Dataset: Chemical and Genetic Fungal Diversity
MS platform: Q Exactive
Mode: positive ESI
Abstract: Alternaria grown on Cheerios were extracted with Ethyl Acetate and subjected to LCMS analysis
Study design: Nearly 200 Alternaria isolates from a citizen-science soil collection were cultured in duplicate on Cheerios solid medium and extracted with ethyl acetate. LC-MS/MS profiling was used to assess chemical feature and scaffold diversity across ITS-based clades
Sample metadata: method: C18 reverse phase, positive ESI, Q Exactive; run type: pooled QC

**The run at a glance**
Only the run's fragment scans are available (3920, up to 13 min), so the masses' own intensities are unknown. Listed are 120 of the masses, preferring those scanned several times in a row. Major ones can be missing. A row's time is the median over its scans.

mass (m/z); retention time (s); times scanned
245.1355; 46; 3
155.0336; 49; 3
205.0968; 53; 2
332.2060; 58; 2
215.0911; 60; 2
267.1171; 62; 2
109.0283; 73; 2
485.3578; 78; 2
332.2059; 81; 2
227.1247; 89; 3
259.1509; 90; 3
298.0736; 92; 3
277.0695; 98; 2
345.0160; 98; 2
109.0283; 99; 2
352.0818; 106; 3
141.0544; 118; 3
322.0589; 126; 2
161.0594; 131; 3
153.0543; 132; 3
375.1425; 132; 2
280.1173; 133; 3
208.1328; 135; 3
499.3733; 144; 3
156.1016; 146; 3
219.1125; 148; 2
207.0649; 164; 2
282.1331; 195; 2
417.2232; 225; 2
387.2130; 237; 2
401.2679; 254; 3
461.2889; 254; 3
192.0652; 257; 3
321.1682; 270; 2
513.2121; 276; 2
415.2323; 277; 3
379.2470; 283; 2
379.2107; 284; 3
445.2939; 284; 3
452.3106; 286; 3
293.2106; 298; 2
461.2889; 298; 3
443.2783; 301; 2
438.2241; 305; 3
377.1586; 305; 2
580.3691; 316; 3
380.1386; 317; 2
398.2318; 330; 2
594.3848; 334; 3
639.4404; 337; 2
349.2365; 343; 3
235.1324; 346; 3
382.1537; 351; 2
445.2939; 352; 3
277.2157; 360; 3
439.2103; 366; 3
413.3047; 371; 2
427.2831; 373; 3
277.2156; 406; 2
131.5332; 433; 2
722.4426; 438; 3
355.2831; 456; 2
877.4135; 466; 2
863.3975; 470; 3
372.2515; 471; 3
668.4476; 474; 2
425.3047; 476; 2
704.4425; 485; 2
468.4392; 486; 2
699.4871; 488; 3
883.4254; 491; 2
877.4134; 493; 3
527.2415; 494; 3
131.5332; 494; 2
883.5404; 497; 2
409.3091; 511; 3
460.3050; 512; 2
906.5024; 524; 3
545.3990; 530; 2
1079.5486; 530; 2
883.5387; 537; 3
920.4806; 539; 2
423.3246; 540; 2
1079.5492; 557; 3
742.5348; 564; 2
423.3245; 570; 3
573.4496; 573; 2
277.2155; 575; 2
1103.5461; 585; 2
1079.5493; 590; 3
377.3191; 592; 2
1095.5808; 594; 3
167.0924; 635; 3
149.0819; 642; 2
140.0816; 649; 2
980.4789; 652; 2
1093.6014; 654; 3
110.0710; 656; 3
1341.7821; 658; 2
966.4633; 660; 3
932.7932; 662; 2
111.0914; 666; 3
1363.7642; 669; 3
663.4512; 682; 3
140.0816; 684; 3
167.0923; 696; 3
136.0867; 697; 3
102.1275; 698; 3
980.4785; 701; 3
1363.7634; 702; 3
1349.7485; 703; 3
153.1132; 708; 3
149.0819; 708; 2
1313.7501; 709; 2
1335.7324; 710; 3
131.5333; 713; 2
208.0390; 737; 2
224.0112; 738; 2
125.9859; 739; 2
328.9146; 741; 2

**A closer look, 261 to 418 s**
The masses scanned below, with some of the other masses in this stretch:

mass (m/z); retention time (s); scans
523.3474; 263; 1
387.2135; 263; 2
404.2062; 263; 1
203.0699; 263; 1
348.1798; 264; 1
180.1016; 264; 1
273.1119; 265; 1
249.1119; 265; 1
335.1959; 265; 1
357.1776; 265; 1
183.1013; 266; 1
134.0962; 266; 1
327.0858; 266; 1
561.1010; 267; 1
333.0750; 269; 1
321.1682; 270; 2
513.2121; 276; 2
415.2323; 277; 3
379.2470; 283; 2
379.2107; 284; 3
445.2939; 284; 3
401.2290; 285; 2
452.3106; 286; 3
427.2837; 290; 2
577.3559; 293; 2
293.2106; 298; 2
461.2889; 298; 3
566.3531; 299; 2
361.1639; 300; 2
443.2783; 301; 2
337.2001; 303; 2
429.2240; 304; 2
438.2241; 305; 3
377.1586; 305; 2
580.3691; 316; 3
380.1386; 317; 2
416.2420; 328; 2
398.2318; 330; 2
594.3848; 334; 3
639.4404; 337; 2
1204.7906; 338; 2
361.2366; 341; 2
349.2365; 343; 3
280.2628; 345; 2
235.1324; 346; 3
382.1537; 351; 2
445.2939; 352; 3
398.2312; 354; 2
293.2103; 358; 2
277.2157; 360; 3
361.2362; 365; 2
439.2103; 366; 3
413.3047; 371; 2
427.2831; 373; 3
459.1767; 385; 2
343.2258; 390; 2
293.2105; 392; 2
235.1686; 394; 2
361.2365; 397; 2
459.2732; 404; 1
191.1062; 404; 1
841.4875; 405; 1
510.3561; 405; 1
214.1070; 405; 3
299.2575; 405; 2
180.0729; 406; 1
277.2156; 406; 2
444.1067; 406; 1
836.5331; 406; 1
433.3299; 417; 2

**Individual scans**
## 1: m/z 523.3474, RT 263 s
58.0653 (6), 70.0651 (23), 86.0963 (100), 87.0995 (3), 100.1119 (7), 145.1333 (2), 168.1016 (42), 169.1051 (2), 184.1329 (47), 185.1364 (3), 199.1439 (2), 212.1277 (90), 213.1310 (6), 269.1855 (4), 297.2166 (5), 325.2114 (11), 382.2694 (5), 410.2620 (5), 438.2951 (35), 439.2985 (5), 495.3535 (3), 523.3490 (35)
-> C27H47N4O6+; most likely C27H46N4O6 as [M+H]+. No structure assigned. Confidence 0.97. Likely class: Peptidomimetics.
Assigned peaks: 58.0653 C3H8N+; 70.0651 C4H8N+; 86.0963 C5H12N+; 100.1119 C6H14N+; 168.1016 C9H14NO2+; 184.1329 C10H18NO2+; 212.1277 C11H18NO3+; 297.2166 C16H29N2O3+; 325.2114 C17H29N2O4+ loss of C10H18N2O2; 382.2694 C20H36N3O4+ loss of C7H11NO2; 438.2951 C23H40N3O5+ loss of C4H7NO; 523.3490 C27H47N4O6+ (precursor)

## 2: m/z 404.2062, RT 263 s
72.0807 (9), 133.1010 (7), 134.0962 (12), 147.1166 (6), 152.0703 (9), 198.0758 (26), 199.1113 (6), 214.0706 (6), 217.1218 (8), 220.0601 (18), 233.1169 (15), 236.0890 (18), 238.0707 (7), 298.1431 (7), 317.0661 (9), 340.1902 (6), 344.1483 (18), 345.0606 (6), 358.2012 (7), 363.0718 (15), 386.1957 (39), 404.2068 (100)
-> C22H30NO6+; most likely C22H29NO6 as [M+H]+. No structure assigned. Confidence 0.94.
Assigned peaks: 72.0807 C4H10N+; 133.1010 C10H13+; 134.0962 C9H12N+; 147.1166 C11H15+; 152.0703 C8H10NO2+; 198.0758 C9H12NO4+; 199.1113 C14H15O+; 214.0706 C9H12NO5+ loss of C13H18O; 217.1218 C14H17O2+ loss of C8H13NO4; 220.0601 C11H10NO4+ loss of C11H20O2; 233.1169 C14H17O3+ loss of C8H13NO3; 238.0707 C11H12NO5+ loss of C11H18O; 298.1431 C18H20NO3+ loss of C4H10O3; 340.1902 C21H26NO3+ loss of CH2O2 + H2O; 344.1483 C19H22NO5+ loss of C3H8O; 358.2012 C21H28NO4+ loss of CH2O2; 386.1957 C22H28NO5+ loss of H2O; 404.2068 C22H30NO6+ (precursor)

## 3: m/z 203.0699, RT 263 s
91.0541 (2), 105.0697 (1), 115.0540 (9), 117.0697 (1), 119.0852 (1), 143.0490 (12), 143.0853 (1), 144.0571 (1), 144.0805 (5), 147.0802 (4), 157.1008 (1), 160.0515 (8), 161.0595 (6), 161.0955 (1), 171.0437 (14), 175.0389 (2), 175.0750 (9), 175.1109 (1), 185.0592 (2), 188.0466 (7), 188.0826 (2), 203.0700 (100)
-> The ion is C12H11O3+. Confidence 1.00.
Assigned peaks: 91.0541 C7H7+ loss of C5H4O3; 105.0697 C8H9+ loss of C4H2O3; 115.0540 C9H7+ loss of C3H4O3; 117.0697 C9H9+ loss of C3H2O3; 119.0852 C9H11+ loss of C3O3; 143.0490 C10H7O+ loss of C2H4O2; 147.0802 C10H11O+ loss of C2O2; 160.0515 C10H8O2+•; 161.0595 C10H9O2+ loss of C2H2O; 171.0437 C11H7O2+ loss of CH4O; 175.0389 C10H7O3+ loss of C2H4; 175.0750 C11H11O2+ loss of CO; 185.0592 C12H9O2+ loss of H2O; 188.0466 C11H8O3+•; 203.0700 C12H11O3+ (precursor)

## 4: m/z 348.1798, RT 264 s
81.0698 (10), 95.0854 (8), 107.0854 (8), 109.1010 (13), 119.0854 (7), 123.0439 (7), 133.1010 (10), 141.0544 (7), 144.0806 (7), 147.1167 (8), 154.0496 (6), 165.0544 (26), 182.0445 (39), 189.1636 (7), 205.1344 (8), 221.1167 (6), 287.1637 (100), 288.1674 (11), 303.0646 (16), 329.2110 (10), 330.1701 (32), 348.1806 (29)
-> C19H26NO5+; most likely C19H25NO5 as [M+H]+. No structure assigned. Confidence 0.81.
Structure candidates for C19H25NO5 [M+H]+, most likely first: CC1C=CC2CCCCC2C1c1cc(ONCCO)c(C=O)c(=O)o1 (0.05); Nigrosporapyrone B, CC1C=CC2C(O)CCCC2C1c1cc(NCCO)c(C=O)c(=O)o1 (0.04); Nigrosporapyrone C, CC1C=CC2CC(O)CCC2C1c1cc(NCCO)c(C=O)c(=O)o1 (0.03); other (0.88)
Assigned peaks: 81.0698 C6H9+; 95.0854 C7H11+; 107.0854 C8H11+; 109.1010 C8H13+; 119.0854 C9H11+; 123.0439 C7H7O2+; 133.1010 C10H13+; 141.0544 C7H9O3+; 144.0806 C10H10N+; 147.1167 C11H15+; 154.0496 C7H8NO3+ loss of C12H18O2; 165.0544 C9H9O3+ loss of C10H17NO2; 182.0445 C8H8NO4+ loss of C11H18O; 189.1636 C14H21+ loss of C5H5NO5; 221.1167 C13H17O3+ loss of C6H9NO2; 287.1637 C18H23O3+ loss of CH3NO2; 330.1701 C19H24NO4+ loss of H2O; 348.1806 C19H26NO5+ (precursor)

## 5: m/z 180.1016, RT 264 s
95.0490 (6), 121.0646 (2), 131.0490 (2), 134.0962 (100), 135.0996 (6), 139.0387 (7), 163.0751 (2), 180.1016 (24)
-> The ion is C10H14NO2+. Confidence 1.00. Likely class: Carboxylic acids and derivatives. Possibly formed in the source.
Assigned peaks: 95.0490 C6H7O+ loss of C4H7NO; 134.0962 C9H12N+ loss of CH2O2; 180.1016 C10H14NO2+ (precursor)

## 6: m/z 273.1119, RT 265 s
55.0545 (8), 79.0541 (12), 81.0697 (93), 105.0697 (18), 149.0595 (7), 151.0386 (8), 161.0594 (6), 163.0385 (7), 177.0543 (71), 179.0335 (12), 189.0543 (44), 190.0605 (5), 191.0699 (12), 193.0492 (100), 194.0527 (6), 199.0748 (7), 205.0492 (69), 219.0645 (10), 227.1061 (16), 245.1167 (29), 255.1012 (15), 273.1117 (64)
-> The ion is C16H17O4+. Confidence 1.00.
Assigned peaks: 55.0545 C4H7+; 79.0541 C6H7+ loss of C10H10O4; 81.0697 C6H9+ loss of C10H8O4; 105.0697 C8H9+ loss of C8H8O4; 149.0595 C9H9O2+ loss of C7H8O2; 151.0386 C8H7O3+ loss of C8H10O; 161.0594 C10H9O2+ loss of C6H8O2; 163.0385 C9H7O3+ loss of C7H10O; 177.0543 C10H9O3+ loss of C6H8O; 179.0335 C9H7O4+ loss of C7H10; 189.0543 C11H9O3+ loss of C5H8O; 191.0699 C11H11O3+ loss of C5H6O; 193.0492 C10H9O4+ loss of C6H8; 199.0748 C13H11O2+ loss of C3H6O2; 205.0492 C11H9O4+ loss of C5H8; 219.0645 C12H11O4+ loss of C4H6; 227.1061 C15H15O2+ loss of CH2O2; 245.1167 C15H17O3+ loss of CO; 255.1012 C16H15O3+ loss of H2O; 273.1117 C16H17O4+ (precursor)

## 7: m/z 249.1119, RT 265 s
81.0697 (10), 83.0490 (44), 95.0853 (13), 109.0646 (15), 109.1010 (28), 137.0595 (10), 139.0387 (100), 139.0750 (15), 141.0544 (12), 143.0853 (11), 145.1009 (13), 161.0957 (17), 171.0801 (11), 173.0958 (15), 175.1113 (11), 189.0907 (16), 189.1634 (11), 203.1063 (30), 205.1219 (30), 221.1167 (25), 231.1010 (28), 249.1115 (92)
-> The ion is C14H17O4+. Confidence 1.00.
Assigned peaks: 81.0697 C6H9+ loss of C8H8O4; 83.0490 C5H7O+ loss of C9H10O3; 95.0853 C7H11+ loss of C7H6O4; 109.0646 C7H9O+ loss of C7H8O3; 109.1010 C8H13+ loss of C6H4O4; 137.0595 C8H9O2+ loss of C6H8O2; 139.0387 C7H7O3+ loss of C7H10O; 139.0750 C8H11O2+ loss of C6H6O2; 141.0544 C7H9O3+ loss of C7H8O; 143.0853 C11H11+ loss of C3H6O4; 145.1009 C11H13+ loss of C3H4O4; 161.0957 C11H13O+ loss of C3H4O3; 171.0801 C12H11O+ loss of C2H6O3; 173.0958 C12H13O+ loss of C2H4O3; 175.1113 C12H15O+ loss of C2H2O3; 189.0907 C12H13O2+ loss of C2H4O2; 203.1063 C13H15O2+ loss of CH2O2; 205.1219 C13H17O2+ loss of CO2; 221.1167 C13H17O3+ loss of CO; 231.1010 C14H15O3+ loss of H2O; 249.1115 C14H17O4+ (precursor)

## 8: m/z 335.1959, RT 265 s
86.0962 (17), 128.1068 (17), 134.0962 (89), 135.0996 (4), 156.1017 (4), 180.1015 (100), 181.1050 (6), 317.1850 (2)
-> C18H27N2O4+; most likely C18H26N2O4 as [M+H]+. No structure assigned. Confidence 1.00. Likely class: Carboxylic acids and derivatives.
Structure candidates for C18H26N2O4 [M+H]+, most likely first: Simplicilliumtide H, CCC(C)C(NC(C)=O)C(=O)N(C)C(Cc1ccccc1)C(=O)O (0.24); CC(=O)NC(CC(C)C)C(=O)N(C)C(Cc1ccccc1)C(=O)O (in silico) (0.06); other (0.70)
Assigned peaks: 86.0962 C5H12N+; 128.1068 C7H14NO+; 134.0962 C9H12N+; 180.1015 C10H14NO2+ loss of C8H13NO2

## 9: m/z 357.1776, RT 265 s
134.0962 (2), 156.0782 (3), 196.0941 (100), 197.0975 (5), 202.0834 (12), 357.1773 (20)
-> Comes out with scan 8, and the two masses fit one molecule, C18H26N2O4, as [M+H]+ there and [M+Na]+ here. That would make the ion C18H26N2NaO4+.
Structure candidates for C18H26N2O4 [M+Na]+, most likely first: Simplicilliumtide H, CCC(C)C(NC(C)=O)C(=O)N(C)C(Cc1ccccc1)C(=O)O (0.28); CC(=O)NC(CC(C)C)C(=O)N(C)C(Cc1ccccc1)C(=O)O (in silico) (0.10); CC(NC(=O)C(C)(C)C)C(=O)N(C)C(Cc1ccccc1)C(=O)O (0.06); other (0.56)
Assigned peaks: 196.0941 C8H15NNaO3+ loss of C10H11NO; 202.0834 C10H13NNaO2+ loss of C8H13NO2; 357.1773 C18H26N2NaO4+ (precursor)

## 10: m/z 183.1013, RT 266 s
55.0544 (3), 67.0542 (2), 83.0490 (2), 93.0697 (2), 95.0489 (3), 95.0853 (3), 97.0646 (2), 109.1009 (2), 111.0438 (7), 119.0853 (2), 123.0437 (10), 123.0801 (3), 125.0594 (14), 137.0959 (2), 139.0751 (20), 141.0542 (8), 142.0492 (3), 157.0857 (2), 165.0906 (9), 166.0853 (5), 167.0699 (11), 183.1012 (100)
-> C10H15O3+; most likely C10H14O3 as [M+H]+. No structure assigned. Confidence 0.85.
Assigned peaks: 55.0544 C4H7+ loss of C6H8O3; 67.0542 C5H7+ loss of C5H8O3; 83.0490 C5H7O+ loss of C5H8O2; 93.0697 C7H9+ loss of C3H6O3; 95.0489 C6H7O+ loss of C4H8O2; 95.0853 C7H11+ loss of C3H4O3; 97.0646 C6H9O+ loss of C4H6O2; 109.1009 C8H13+ loss of C2H2O3; 111.0438 C6H7O2+ loss of C4H8O; 119.0853 C9H11+ loss of CH2O2 + H2O; 123.0437 C7H7O2+ loss of C3H8O; 123.0801 C8H11O+ loss of C2H4O2; 125.0594 C7H9O2+ loss of C3H6O; 137.0959 C9H13O+ loss of CH2O2; 139.0751 C8H11O2+ loss of C2H4O; 141.0542 C7H9O3+ loss of C3H6; 157.0857 C8H13O3+ loss of C2H2; 165.0906 C10H13O2+ loss of H2O; 167.0699 C9H11O3+ loss of CH4; 183.1012 C10H15O3+ (precursor)

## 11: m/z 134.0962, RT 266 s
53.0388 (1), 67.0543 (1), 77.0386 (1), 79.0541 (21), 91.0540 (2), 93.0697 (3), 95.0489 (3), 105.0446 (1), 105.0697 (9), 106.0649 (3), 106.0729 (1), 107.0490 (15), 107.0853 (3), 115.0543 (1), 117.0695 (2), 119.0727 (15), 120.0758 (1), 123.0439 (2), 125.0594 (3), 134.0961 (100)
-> The ion is C9H12N+. Possibly formed in the source. Confidence 1.00.
Assigned peaks: 53.0388 C4H5+ loss of C5H7N; 79.0541 C6H7+ loss of C3H5N; 91.0540 C7H7+ loss of C2H5N; 93.0697 C7H9+ loss of C2H3N; 105.0697 C8H9+ loss of CH3N; 106.0649 C7H8N+ loss of C2H4; 107.0853 C8H11+ loss of HCN; 117.0695 C9H9+ loss of NH3; 119.0727 C8H9N+•; 134.0961 C9H12N+ (precursor)

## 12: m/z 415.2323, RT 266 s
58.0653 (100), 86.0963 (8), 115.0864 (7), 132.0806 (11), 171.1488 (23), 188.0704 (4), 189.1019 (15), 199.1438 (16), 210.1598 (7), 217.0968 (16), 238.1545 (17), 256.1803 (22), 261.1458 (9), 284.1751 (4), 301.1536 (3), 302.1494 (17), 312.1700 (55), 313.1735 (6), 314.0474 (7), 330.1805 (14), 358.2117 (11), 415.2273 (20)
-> C22H30N4O4, seen as [M+H]+. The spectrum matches Tentoxin, CC(C)CC1NC(=O)C(C)N(C)C(=O)CNC(=O)C(=Cc2ccccc2)N(C)C1=O (MSI level 2). A positional isomer or stereoisomer could give the same spectrum.
Assigned peaks: 58.0653 C3H8N+; 86.0963 C5H12N+; 115.0864 C5H11N2O+; 132.0806 C9H10N+; 171.1488 C9H19N2O+; 188.0704 C11H10NO2+; 189.1019 C11H13N2O+; 199.1438 C10H19N2O2+; 210.1598 C11H20N3O+; 217.0968 C12H13N2O2+ loss of C10H18N2O2; 238.1545 C12H20N3O2+ loss of C10H11NO2; 256.1803 C16H22N3+ loss of C6H9NO4; 284.1751 C17H22N3O+ loss of C5H9NO3; 301.1536 C17H21N2O3+ loss of C5H10N2O; 302.1494 C16H20N3O3+ loss of C6H11NO; 312.1700 C18H22N3O2+ loss of C4H9NO2; 330.1805 C18H24N3O3+ loss of C4H7NO; 358.2117 C20H28N3O3+ loss of C2H3NO

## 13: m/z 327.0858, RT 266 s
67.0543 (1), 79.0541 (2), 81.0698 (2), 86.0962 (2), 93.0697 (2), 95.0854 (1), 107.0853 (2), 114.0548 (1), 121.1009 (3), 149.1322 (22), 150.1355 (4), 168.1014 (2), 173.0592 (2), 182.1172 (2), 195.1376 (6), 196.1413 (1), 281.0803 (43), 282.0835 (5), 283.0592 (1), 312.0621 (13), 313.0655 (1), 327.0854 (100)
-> C18H15O6+; most likely C18H14O6 as [M+H]+. No structure assigned. Confidence 0.98.
Assigned peaks: 79.0541 C6H7+; 81.0698 C6H9+; 93.0697 C7H9+; 173.0592 C11H9O2+ loss of C7H6O4; 281.0803 C17H13O4+ loss of CH2O2; 312.0621 C17H12O6+•; 327.0854 C18H15O6+ (precursor)

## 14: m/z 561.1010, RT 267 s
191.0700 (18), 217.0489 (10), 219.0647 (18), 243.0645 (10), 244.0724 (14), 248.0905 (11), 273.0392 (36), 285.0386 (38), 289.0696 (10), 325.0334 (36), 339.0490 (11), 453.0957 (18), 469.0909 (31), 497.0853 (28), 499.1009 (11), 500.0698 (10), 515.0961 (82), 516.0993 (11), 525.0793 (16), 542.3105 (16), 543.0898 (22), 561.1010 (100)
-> The ion is C29H21O12+. Confidence 1.00.
Assigned peaks: 191.0700 C11H11O3+; 217.0489 C12H9O4+; 219.0647 C12H11O4+; 243.0645 C14H11O4+; 244.0724 C14H12O4+•; 273.0392 C14H9O6+; 285.0386 C15H9O6+; 289.0696 C15H13O6+; 325.0334 C17H9O7+; 339.0490 C18H11O7+; 453.0957 C27H17O7+ loss of C2H4O5; 469.0909 C27H17O8+ loss of C2H4O4; 497.0853 C28H17O9+ loss of CH2O2 + H2O; 499.1009 C28H19O9+ loss of CH2O3; 515.0961 C28H19O10+ loss of CH2O2; 525.0793 C29H17O10+ loss of 2 H2O; 543.0898 C29H19O11+ loss of H2O; 561.1010 C29H21O12+ (precursor)

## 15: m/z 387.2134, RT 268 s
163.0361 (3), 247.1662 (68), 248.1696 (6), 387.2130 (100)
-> C21H32NaO5+; most likely C21H32O5 as [M+Na]+. No structure assigned. Confidence 0.98.
Structure candidates for C21H32O5 [M+Na]+, most likely first: Talarolutin B, CC1CC(=O)C2=C(O1)OC1(C)CCC3C(C)(C)C(O)CC(O)C3(C)C1C2 (0.22); Tricycloalternarene 6a, CC(CCC(O)C(C)(C)O)C1=CCC2(C)OC3=C(CC12)C(=O)CCC3O (0.11); Tricycloalternarene E, CC(CO)CCCC(C)C1=CCC2(C)OC3=C(CC12O)C(=O)C(O)CC3 (0.11); Tricycloalternarene 6b, CC(CCC(O)C(C)(C)O)C1=CCC2(C)OC3=C(CC12)C(=O)C(O)CC3 (0.08); other (0.48)
Assigned peaks: 163.0361 C7H8NaO3+; 247.1662 C14H24NaO2+ loss of C7H8O3; 387.2130 C21H32NaO5+ (precursor)

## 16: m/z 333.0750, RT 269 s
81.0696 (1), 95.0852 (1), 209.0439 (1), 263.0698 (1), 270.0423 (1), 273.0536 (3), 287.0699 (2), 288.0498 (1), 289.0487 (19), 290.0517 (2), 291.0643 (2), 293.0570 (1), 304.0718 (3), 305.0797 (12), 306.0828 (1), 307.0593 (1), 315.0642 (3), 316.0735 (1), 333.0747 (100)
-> The ion is C20H13O5+. Confidence 0.99.
Assigned peaks: 263.0698 C17H11O3+ loss of C3H2O2; 287.0699 C19H11O3+ loss of CH2O2; 291.0643 C18H11O4+ loss of C2H2O; 304.0718 C19H12O4+•; 305.0797 C19H13O4+ loss of CO; 315.0642 C20H11O4+ loss of H2O; 333.0747 C20H13O5+ (precursor)

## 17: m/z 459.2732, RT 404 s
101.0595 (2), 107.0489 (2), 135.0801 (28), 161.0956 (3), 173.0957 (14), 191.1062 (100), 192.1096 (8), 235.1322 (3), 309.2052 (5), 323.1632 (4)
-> [M+H]+ of C27H38O6, probably CCCCOCCOCC(O)COc1ccc(C(C)(C)c2ccc(OCC3CO3)cc2)cc1. Confidence 0.71. Likely class: Benzene and substituted derivatives.
Structure candidates for C27H38O6 [M+H]+, most likely first: CCCCOCCOCC(O)COc1ccc(C(C)(C)c2ccc(OCC3CO3)cc2)cc1 (0.71); other (0.29)
Assigned peaks: 135.0801 C9H11O+; 173.0957 C12H13O+; 191.1062 C12H15O2+ (*C(C)(C)c1ccc(OCC2CO2)cc1); 309.2052 C18H29O4+ (*C(C)(C)c1ccc(OCC(O)COCCOCCCC)cc1)

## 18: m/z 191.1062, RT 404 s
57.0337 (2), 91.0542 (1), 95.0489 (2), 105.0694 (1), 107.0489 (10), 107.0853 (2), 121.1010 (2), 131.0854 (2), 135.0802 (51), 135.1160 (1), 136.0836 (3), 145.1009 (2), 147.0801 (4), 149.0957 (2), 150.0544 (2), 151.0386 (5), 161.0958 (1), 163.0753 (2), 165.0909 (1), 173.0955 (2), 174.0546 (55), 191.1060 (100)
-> The ion is C12H15O2+. Confidence 1.00.
Assigned peaks: 57.0337 C3H5O+ loss of C9H10O; 107.0489 C7H7O+ loss of C5H8O; 135.0802 C9H11O+ loss of C3H4O; 145.1009 C11H13+ loss of CH2O2; 147.0801 C10H11O+ loss of C2H4O; 191.1060 C12H15O2+ (precursor)

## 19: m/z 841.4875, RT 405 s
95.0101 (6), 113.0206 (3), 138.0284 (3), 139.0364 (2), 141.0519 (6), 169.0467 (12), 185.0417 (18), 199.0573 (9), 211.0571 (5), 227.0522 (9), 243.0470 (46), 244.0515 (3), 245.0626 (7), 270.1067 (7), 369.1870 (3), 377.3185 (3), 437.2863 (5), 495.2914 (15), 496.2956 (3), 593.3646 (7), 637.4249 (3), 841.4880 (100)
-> Likely Roselipin 2B, CCC(C)CC(C)CC(C)C(OC1OC(COC(C)=O)C(O)C(O)C1O)C(C)C=C(C)C(O)C(C)C=C(C)C(O)C(C)C=C(C)C(=O)OCC(O)C(O)C(O)CO or a close isomer (C42H74O15, [M+Na]+). Confidence 0.74.
Assigned peaks: 95.0101 C3H4NaO2+; 113.0206 C3H6NaO3+; 139.0364 C5H8NaO3+; 141.0519 C5H10NaO3+; 169.0467 C6H10NaO4+; 185.0417 C6H10NaO5+; 199.0573 C7H12NaO5+; 211.0571 C8H12NaO5+; 227.0522 C8H12NaO6+; 243.0470 C8H12NaO7+; 245.0626 C8H14NaO7+; 369.1870 C17H30NaO7+; 437.2863 C23H42NaO6+; 495.2914 C25H44NaO8+; 593.3646 C31H54NaO9+; 637.4249 C34H62NaO9+; 841.4880 C42H74NaO15+ (precursor)

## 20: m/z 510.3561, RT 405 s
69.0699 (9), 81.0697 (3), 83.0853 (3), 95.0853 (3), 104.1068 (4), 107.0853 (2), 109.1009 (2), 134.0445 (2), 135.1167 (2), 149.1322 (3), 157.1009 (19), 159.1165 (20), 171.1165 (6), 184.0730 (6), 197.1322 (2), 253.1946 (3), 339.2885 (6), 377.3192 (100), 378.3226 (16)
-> Best ion formula, uncertain: C32H48NO4+. Confidence 0.88.
Assigned peaks: 69.0699 C5H9+; 104.1068 C5H14NO+; 157.1009 C12H13+; 159.1165 C12H15+; 171.1165 C13H15+; 339.2885 C21H39O3+ loss of C11H9NO; 377.3192 C28H41+ loss of C4H7NO4

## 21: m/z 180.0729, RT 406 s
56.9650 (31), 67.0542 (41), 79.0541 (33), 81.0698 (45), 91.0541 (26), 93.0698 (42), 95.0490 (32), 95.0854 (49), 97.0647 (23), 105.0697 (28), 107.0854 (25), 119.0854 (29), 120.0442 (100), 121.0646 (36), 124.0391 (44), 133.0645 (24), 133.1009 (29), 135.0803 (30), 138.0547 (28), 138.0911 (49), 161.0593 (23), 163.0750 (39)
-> Best ion formula, uncertain: C10H11O3+. The selected precursor is its M+1 isotope peak. Confidence 0.68.

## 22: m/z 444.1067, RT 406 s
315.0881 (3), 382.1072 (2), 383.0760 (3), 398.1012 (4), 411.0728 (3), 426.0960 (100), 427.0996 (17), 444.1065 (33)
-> C25H18NO7+; most likely C25H17NO7 as [M+H]+. No structure assigned. Confidence 0.74.
Structure candidates for C25H17NO7 [M+H]+, most likely first: COc1ccc2c3c(n(-c4ccc(O)c(C(=O)O)c4)c(=O)c2c1OC)-c1ccccc1C3=O (0.35); other (0.65)
Assigned peaks: 398.1012 C24H16NO5+ loss of CH2O2; 426.0960 C25H16NO6+ loss of H2O; 444.1065 C25H18NO7+ (precursor)

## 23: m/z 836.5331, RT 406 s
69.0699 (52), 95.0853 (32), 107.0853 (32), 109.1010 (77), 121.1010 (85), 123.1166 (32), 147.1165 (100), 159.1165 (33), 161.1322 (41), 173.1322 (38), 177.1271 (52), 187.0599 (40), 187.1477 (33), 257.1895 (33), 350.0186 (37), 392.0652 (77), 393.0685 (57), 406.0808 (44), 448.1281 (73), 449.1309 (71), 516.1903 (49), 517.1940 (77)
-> Elutes with scan 19, and together they fit one molecule, C42H74O15, as [M+Na]+ there and [M+NH4]+ here. That would make the ion C42H78NO15+.
Assigned peaks: 69.0699 C5H9+; 95.0853 C7H11+; 107.0853 C8H11+; 109.1010 C8H13+; 121.1010 C9H13+; 123.1166 C9H15+; 147.1165 C11H15+; 159.1165 C12H15+; 161.1322 C12H17+; 173.1322 C13H17+; 177.1271 C12H17O+; 187.0599 C8H11O5+; 187.1477 C14H19+; 257.1895 C18H25O+; 350.0186 C7H12NO15+; 392.0652 C10H18NO15+; 406.0808 C11H20NO15+; 448.1281 C14H26NO15+; 516.1903 C19H34NO15+

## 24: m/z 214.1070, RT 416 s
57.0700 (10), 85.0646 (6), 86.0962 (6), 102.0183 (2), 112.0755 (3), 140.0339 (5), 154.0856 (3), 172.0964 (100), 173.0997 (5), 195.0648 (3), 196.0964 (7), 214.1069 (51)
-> The ion is C10H16NO4+. Confidence 1.00.
Assigned peaks: 57.0700 C4H9+ loss of C6H7NO4; 85.0646 C5H9O+ loss of C5H7NO3; 86.0962 C5H12N+ loss of C5H4O4; 140.0339 C6H6NO3+ loss of C4H10O; 172.0964 C8H14NO3+ loss of C2H2O; 196.0964 C10H14NO3+ loss of H2O; 214.1069 C10H16NO4+ (precursor)

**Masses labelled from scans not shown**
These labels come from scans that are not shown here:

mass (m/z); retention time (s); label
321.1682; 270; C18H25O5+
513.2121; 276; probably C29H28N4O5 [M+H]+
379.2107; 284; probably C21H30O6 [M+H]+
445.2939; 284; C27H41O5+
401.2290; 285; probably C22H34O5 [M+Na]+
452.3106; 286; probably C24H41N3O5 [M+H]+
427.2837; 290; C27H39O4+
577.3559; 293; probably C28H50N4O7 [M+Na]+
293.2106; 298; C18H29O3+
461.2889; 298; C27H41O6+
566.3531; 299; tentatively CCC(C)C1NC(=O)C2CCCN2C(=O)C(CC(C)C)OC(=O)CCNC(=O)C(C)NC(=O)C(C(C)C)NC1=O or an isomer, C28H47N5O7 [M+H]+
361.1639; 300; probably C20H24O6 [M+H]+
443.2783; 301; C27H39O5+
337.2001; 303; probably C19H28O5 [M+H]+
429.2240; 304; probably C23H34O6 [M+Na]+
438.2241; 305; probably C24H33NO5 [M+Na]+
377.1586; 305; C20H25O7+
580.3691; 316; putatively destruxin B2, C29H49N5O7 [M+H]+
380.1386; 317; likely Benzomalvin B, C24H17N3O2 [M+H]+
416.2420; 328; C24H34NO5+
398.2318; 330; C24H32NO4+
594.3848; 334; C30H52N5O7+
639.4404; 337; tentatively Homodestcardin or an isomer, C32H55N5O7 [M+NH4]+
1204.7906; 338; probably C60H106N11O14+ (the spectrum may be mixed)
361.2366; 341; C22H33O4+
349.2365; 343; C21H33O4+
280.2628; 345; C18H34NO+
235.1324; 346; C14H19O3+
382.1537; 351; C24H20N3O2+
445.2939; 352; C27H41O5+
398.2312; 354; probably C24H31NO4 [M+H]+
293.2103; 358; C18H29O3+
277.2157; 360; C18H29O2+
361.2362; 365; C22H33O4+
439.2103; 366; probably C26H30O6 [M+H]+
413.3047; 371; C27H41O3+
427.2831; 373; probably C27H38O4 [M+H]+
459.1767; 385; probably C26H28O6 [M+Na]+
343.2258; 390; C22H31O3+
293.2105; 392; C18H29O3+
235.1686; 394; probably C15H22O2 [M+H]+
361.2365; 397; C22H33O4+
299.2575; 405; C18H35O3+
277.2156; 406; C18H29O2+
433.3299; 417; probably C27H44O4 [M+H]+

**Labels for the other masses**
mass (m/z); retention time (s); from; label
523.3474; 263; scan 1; probably C27H46N4O6 [M+H]+
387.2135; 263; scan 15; probably C21H32O5 [M+Na]+
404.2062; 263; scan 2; probably C22H29NO6 [M+H]+
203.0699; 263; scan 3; C12H11O3+
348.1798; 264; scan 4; probably C19H25NO5 [M+H]+
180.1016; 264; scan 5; C10H14NO2+
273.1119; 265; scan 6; C16H17O4+
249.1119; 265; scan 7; C14H17O4+
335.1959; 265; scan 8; probably C18H26N2O4 [M+H]+
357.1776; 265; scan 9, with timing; probably [M+Na]+ of the molecule that gives 335.1959 (C18H26N2O4)
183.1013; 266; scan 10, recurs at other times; probably C10H14O3 [M+H]+ (perhaps background, or a peak's tail)
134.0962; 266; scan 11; C9H12N+
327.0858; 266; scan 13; probably C18H14O6 [M+H]+
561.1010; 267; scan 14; C29H21O12+
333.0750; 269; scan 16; C20H13O5+
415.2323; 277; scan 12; putatively Tentoxin or an isomer, C22H30N4O4 [M+H]+
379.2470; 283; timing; probably [M+H]+ of the molecule that gives 401.2290 (C22H34O5)
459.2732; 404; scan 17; likely CCCCOCCOCC(O)COc1ccc(C(C)(C)c2ccc(OCC3CO3)cc2)cc1, C27H38O6 [M+H]+, usually a lab contaminant
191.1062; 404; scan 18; C12H15O2+
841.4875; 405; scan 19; likely Roselipin 2B or an isomer, C42H74O15 [M+Na]+
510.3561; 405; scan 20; tentatively C32H48NO4+
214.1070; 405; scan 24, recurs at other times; C10H16NO4+ (perhaps background, or a peak's tail)
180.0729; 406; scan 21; perhaps an isotope peak of C10H11O3+
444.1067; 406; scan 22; probably C25H17NO7 [M+H]+
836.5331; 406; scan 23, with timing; probably [M+NH4]+ of the molecule that gives 841.4875 (likely Roselipin 2B or an isomer)

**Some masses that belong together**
- At 265 s, 2 masses probably come from one molecule, C18H26N2O4: 335.1959 [M+H]+ and 357.1776 [M+Na]+.
- At 285 s, 2 masses probably come from one molecule, C22H34O5: 401.2290 [M+Na]+ and 379.2470 [M+H]+.
- At 405 s, 2 masses probably come from one molecule, likely Roselipin 2B or an isomer (C42H74O15): 841.4875 [M+Na]+ and 836.5331 [M+NH4]+.